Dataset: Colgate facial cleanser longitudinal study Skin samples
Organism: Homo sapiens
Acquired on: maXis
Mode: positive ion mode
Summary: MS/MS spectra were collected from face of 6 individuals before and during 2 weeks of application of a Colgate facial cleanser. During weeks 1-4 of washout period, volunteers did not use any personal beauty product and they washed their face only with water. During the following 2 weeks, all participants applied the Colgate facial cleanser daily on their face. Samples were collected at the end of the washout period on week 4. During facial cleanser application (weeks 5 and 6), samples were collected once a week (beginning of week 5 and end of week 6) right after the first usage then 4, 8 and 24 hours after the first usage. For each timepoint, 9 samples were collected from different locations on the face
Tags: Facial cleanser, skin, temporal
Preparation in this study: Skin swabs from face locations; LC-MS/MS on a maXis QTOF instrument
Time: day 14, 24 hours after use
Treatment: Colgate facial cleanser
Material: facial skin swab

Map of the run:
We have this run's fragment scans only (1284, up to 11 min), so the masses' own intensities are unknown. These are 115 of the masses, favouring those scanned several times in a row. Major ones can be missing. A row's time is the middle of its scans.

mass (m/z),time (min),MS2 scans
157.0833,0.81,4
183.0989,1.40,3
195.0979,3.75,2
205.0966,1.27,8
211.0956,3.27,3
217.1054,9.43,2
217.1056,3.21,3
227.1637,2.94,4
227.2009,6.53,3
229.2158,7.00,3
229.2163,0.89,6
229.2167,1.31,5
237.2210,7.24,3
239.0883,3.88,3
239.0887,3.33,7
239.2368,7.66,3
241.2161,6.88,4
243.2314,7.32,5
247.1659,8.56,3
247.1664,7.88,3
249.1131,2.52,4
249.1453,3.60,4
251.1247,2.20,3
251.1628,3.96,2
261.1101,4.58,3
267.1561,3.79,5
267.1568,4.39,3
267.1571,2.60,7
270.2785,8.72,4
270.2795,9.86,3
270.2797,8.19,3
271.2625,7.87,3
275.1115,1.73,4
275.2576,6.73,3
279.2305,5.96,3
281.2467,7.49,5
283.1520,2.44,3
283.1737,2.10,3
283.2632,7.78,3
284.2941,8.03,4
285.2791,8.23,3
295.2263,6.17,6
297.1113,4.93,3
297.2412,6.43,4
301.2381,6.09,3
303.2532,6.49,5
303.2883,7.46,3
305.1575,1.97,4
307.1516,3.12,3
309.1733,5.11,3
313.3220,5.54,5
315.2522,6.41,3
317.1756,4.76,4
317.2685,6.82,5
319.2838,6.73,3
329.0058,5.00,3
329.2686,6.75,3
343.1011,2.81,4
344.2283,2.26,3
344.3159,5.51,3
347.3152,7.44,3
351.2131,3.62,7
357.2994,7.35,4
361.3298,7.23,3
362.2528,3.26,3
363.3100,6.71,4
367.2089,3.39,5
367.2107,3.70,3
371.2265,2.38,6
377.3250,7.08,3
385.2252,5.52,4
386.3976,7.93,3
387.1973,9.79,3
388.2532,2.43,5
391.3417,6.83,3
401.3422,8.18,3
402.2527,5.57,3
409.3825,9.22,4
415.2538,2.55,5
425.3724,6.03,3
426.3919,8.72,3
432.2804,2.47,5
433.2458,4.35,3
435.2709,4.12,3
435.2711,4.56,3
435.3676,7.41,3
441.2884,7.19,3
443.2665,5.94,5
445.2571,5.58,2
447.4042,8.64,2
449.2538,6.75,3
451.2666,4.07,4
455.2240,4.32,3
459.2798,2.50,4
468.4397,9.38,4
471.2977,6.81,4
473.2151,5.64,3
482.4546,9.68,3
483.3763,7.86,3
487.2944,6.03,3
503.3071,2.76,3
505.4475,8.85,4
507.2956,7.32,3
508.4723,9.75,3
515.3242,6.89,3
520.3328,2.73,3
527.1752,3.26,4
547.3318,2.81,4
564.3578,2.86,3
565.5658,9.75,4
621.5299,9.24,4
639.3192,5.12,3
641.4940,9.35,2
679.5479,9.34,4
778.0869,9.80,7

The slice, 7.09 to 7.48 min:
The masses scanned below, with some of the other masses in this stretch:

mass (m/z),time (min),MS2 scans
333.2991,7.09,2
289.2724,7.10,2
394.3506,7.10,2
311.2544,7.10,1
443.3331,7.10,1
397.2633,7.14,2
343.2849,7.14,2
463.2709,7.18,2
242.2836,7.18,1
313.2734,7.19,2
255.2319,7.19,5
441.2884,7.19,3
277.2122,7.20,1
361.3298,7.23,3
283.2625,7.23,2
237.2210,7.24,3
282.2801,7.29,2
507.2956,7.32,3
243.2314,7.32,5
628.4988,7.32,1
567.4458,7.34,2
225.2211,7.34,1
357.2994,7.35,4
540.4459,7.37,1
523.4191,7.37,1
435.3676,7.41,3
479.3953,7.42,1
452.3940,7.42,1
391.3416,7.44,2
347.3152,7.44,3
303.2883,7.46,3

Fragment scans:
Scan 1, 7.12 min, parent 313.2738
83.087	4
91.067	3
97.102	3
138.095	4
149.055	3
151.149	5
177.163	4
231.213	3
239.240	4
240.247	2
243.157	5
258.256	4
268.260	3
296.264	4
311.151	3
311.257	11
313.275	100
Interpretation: Ion formula probably C19H37O3+. A better scan would help confirm this.

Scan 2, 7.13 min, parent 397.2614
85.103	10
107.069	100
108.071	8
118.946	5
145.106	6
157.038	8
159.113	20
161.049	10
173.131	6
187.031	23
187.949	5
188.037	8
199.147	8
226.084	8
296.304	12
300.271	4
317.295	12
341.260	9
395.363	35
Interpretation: Ion formula probably C19H41O6S+. A better scan would help confirm this.

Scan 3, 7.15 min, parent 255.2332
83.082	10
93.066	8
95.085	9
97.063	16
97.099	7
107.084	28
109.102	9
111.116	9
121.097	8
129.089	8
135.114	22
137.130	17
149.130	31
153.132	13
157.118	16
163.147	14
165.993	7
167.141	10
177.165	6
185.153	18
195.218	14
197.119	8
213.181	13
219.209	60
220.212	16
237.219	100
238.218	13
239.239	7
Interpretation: Composition C16H31O2+; not identified further.

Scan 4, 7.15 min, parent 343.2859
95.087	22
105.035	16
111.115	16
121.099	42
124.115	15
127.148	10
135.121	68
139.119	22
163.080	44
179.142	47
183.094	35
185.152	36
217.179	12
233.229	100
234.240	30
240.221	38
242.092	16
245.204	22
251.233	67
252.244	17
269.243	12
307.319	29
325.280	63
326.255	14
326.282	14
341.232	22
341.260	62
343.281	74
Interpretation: Composition C20H39O4+; not identified further. A better scan would help confirm this. Much of the strong signal is not assigned to this ion.

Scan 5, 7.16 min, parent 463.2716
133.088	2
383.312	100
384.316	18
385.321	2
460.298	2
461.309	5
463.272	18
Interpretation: Tentatively 2-[2-(2-pentadecoxyethoxy)ethoxy]ethyl hydrogen sulfate, CCCCCCCCCCCCCCCOCCOCCOCCOS(=O)(=O)O or a related isomer (C21H44O7S, [M+Na]+). Class: Organic sulfuric acids and derivatives.
Peak assignments: 383.312: C21H44NaO4+; 463.272: C21H44NaO7S+ precursor

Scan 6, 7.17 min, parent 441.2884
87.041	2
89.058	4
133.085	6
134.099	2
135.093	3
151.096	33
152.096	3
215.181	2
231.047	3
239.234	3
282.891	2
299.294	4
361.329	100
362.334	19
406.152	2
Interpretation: Elutes with scan 5, and the two masses fit one molecule, C21H44O7S, as [M+Na]+ there and [M+H]+ here. Tentatively 2-[2-(2-pentadecoxyethoxy)ethoxy]ethyl hydrogen sulfate, CCCCCCCCCCCCCCCOCCOCCOCCOS(=O)(=O)O or a related isomer (C21H44O7S, [M+H]+).
Peak assignments: 133.085: C6H13O3+; 151.096: C6H15O4+; 299.294: C19H39O2+; 361.329: C21H45O4+

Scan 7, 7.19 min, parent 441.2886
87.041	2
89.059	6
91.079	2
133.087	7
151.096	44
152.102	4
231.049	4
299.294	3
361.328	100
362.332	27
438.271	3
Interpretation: Comes out with scan 5, and the two masses fit one molecule, C21H44O7S, as [M+Na]+ there and [M+H]+ here. Tentatively 2-[2-(2-pentadecoxyethoxy)ethoxy]ethyl hydrogen sulfate, CCCCCCCCCCCCCCCOCCOCCOCCOS(=O)(=O)O or a related isomer (C21H44O7S, [M+H]+). Class: Organic sulfuric acids and derivatives.
Peak assignments: 89.059: C4H9O2+; 133.087: C6H13O3+; 151.096: C6H15O4+; 361.328: C21H45O4+

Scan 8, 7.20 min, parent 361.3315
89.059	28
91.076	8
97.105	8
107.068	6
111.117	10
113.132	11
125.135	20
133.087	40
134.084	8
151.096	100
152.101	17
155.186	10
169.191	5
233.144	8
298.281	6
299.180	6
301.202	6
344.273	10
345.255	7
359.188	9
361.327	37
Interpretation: Likely formula C21H44O4 ([M+H]+, ion C21H45O4+). A better scan would help confirm this.
Structure candidates for C21H44O4 [M+H]+, most likely first: 2-[2-(2-pentadecoxyethoxy)ethoxy]ethanol, CCCCCCCCCCCCCCCOCCOCCOCCO, p=35%; not listed, p=65%
Peak assignments: 91.076: C4H11O2+; 111.117: C8H15+; 113.132: C8H17+; 151.096: C6H15O4+; 361.327: C21H45O4+ precursor

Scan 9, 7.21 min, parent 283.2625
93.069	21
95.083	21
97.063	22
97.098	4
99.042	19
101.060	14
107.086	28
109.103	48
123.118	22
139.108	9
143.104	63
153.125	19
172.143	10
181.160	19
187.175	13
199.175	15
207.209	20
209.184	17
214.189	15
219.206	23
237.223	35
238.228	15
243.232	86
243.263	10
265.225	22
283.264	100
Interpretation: Likely formula C18H34O2 ([M+H]+, ion C18H35O2+).

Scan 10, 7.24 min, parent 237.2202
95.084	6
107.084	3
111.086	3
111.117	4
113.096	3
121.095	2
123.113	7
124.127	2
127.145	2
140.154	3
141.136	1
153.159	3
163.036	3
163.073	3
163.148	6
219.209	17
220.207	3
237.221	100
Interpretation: Likely formula C16H28O ([M+H]+, ion C16H29O+).

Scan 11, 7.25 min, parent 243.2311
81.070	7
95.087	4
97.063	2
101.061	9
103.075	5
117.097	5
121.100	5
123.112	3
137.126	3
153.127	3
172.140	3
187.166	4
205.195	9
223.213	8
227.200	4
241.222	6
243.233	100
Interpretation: Likely formula C15H30O2 ([M+H]+, ion C15H31O2+).

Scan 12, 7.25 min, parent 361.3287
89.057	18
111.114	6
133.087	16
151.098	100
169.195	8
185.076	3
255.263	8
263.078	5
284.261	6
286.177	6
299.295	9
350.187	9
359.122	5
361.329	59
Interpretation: Ion formula probably C21H45O4+. A better scan would help confirm this.

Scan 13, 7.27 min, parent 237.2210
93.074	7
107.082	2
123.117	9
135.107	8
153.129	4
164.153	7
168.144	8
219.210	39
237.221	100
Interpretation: Ion formula probably C16H29O+.
Structure candidates for C16H28O [M+H]+, most likely first: 3-(4-cyclohexylbutyl)-7-oxabicyclo[4.1.0]heptane, C1CCC(CCCCC2CCC3OC3C2)CC1, p=15%; 17-oxabicyclo[10.4.1]heptadec-1(16)-ene, C1=C2CCCCCCCCCCC(CCC1)O2, p=7%; C=C1C(C)CCC(C)(C)C2CC(C)(O)CCC12, p=6%; not listed, p=72%
Peak assignments: 123.117: C9H15+; 219.210: C16H27+; 237.221: C16H29O+ precursor

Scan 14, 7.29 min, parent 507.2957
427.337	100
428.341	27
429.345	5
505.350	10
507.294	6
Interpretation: Tentatively CCCCCCCCCCCCCCCOCCOCCOCCOCCOS(=O)(=O)O or a related isomer (C23H48O8S, [M+Na]+).
Peak assignments: 427.337: C23H48NaO5+; 507.294: C23H48NaO8S+ precursor

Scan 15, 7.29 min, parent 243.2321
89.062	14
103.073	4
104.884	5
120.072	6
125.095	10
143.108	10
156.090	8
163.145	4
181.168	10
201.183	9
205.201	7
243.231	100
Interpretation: Likely formula C15H30O2 ([M+H]+, ion C15H31O2+).

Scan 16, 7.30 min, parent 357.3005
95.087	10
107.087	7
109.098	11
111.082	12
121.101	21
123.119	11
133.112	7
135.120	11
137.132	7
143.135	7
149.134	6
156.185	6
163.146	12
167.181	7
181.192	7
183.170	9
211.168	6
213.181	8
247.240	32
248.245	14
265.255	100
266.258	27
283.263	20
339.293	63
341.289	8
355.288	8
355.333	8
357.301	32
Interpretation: Composition C21H41O4+; not identified further. A better scan would help confirm this.

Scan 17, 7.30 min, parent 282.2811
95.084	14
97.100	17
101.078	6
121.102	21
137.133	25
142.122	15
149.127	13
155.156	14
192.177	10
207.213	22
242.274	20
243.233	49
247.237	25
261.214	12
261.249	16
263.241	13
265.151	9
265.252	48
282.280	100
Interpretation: Composition C18H36NO+; not identified further. A better scan would help confirm this.

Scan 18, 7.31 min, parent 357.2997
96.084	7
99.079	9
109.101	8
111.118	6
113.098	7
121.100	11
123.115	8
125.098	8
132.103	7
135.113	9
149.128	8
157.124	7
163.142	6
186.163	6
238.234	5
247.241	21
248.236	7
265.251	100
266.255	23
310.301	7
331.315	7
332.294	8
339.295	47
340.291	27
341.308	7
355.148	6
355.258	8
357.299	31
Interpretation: Tentatively the lipid MG 18:1 (C21H40O4, [M+H]+). A better scan would help confirm this.
Peak assignments: 109.101: C8H13+; 111.118: C8H15+; 121.100: C9H13+; 247.241: C18H31+; 265.251: C18H33O+; 357.299: C21H41O4+ precursor

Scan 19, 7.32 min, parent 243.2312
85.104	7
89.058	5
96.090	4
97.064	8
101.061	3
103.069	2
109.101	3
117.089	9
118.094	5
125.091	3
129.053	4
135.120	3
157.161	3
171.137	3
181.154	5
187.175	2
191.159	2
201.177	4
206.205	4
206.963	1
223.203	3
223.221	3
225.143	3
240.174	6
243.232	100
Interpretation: Likely formula C15H30O2 ([M+H]+, ion C15H31O2+).

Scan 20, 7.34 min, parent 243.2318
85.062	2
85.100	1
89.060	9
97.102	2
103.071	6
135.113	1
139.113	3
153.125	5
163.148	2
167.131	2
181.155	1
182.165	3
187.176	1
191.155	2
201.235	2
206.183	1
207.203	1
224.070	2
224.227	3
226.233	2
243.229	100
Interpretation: Likely formula C15H30O2 ([M+H]+, ion C15H31O2+).

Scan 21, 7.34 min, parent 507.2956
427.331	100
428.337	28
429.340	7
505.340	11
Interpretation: Ion formula probably C23H48NaO8S+. A better scan would help confirm this. Much of the strong signal is not assigned to this ion.

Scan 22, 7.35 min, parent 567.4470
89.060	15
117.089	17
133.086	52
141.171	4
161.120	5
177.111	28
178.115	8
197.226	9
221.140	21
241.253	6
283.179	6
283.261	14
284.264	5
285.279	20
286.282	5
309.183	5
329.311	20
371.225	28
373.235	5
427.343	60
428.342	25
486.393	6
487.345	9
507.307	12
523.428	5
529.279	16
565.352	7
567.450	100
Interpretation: Likely formula C30H62O9 ([M+H]+, ion C30H63O9+).

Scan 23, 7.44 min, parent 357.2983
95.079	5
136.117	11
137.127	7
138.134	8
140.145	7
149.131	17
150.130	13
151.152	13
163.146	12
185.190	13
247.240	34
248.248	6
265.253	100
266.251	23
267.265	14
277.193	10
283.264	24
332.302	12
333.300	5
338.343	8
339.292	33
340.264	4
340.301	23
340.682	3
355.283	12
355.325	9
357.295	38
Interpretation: Tentatively the lipid MG 18:1 (C21H40O4, [M+H]+).
Peak assignments: 149.131: C11H17+; 185.190: C12H25O+; 247.240: C18H31+; 265.253: C18H33O+; 283.264: C18H35O2+

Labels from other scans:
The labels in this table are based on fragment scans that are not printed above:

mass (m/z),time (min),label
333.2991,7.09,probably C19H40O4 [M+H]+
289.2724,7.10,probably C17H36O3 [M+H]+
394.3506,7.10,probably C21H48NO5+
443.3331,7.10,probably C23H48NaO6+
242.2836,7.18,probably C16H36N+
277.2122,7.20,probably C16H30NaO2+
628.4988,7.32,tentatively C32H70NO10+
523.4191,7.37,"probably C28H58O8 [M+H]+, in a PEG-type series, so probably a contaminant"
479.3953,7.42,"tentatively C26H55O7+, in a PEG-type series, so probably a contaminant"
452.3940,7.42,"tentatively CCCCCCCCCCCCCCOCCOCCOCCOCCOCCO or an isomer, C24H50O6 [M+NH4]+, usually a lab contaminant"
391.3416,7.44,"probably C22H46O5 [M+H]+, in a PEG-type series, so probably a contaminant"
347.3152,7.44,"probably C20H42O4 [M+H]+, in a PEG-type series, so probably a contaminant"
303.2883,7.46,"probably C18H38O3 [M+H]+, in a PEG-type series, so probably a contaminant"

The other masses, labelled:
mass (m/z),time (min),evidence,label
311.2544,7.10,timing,probably [M+Na]+ of the molecule that gives 289.2724 (C17H36O3)
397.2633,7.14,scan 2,tentatively C19H41O6S+
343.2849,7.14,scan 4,probably C20H39O4+ (the spectrum may be mixed)
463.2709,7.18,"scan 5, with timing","probably [M+Na]+ of the molecule that gives 441.2884 (C21H44O7S), usually a lab contaminant"
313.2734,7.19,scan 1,tentatively C19H37O3+
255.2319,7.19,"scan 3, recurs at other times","probably C16H31O2+ (perhaps background, or a peak's tail)"
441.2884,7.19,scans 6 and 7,"tentatively 2-[2-(2-pentadecoxyethoxy)ethoxy]ethyl hydrogen sulfate or an isomer, C21H44O7S [M+H]+, usually a lab contaminant"
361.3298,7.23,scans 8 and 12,probably C21H44O4 [M+H]+
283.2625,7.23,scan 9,probably C18H34O2 [M+H]+
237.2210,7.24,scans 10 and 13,probably C16H28O [M+H]+
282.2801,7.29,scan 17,probably C18H36NO+
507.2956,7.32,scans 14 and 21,"tentatively CCCCCCCCCCCCCCCOCCOCCOCCOCCOS(=O)(=O)O or an isomer, C23H48O8S [M+Na]+, usually a lab contaminant"
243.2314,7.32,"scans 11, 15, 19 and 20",probably C15H30O2 [M+H]+
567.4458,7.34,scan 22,"probably C30H62O9 [M+H]+, in a PEG-type series, so probably a contaminant"
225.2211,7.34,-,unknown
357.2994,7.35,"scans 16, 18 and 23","tentatively MG 18:1, C21H40O4 [M+H]+"
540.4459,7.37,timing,"probably [M+NH4]+ of the molecule that gives 523.4191 (C28H58O8), in a PEG-type series, so probably a contaminant"
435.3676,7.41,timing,"probably [M+H]+ of the molecule that gives 452.3940 (tentatively CCCCCCCCCCCCCCOCCOCCOCCOCCOCCO or an isomer), usually a lab contaminant"

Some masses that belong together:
- At 7.10 min, 2 masses probably come from one molecule, C17H36O3: 289.2724 [M+H]+ and 311.2544 [M+Na]+.
- At 7.19 min, 2 masses probably come from one molecule, tentatively 2-[2-(2-pentadecoxyethoxy)ethoxy]ethyl hydrogen sulfate or an isomer (C21H44O7S), usually a lab contaminant: 441.2884 [M+H]+ and 463.2709 [M+Na]+.
- At 7.37 min, 2 masses probably come from one molecule, C28H58O8, in a PEG-type series, so probably a contaminant: 523.4191 [M+H]+ and 540.4459 [M+NH4]+.
- At 7.42 min, 2 masses probably come from one molecule, tentatively CCCCCCCCCCCCCCOCCOCCOCCOCCOCCO or an isomer (C24H50O6), usually a lab contaminant: 452.3940 [M+NH4]+ and 435.3676 [M+H]+.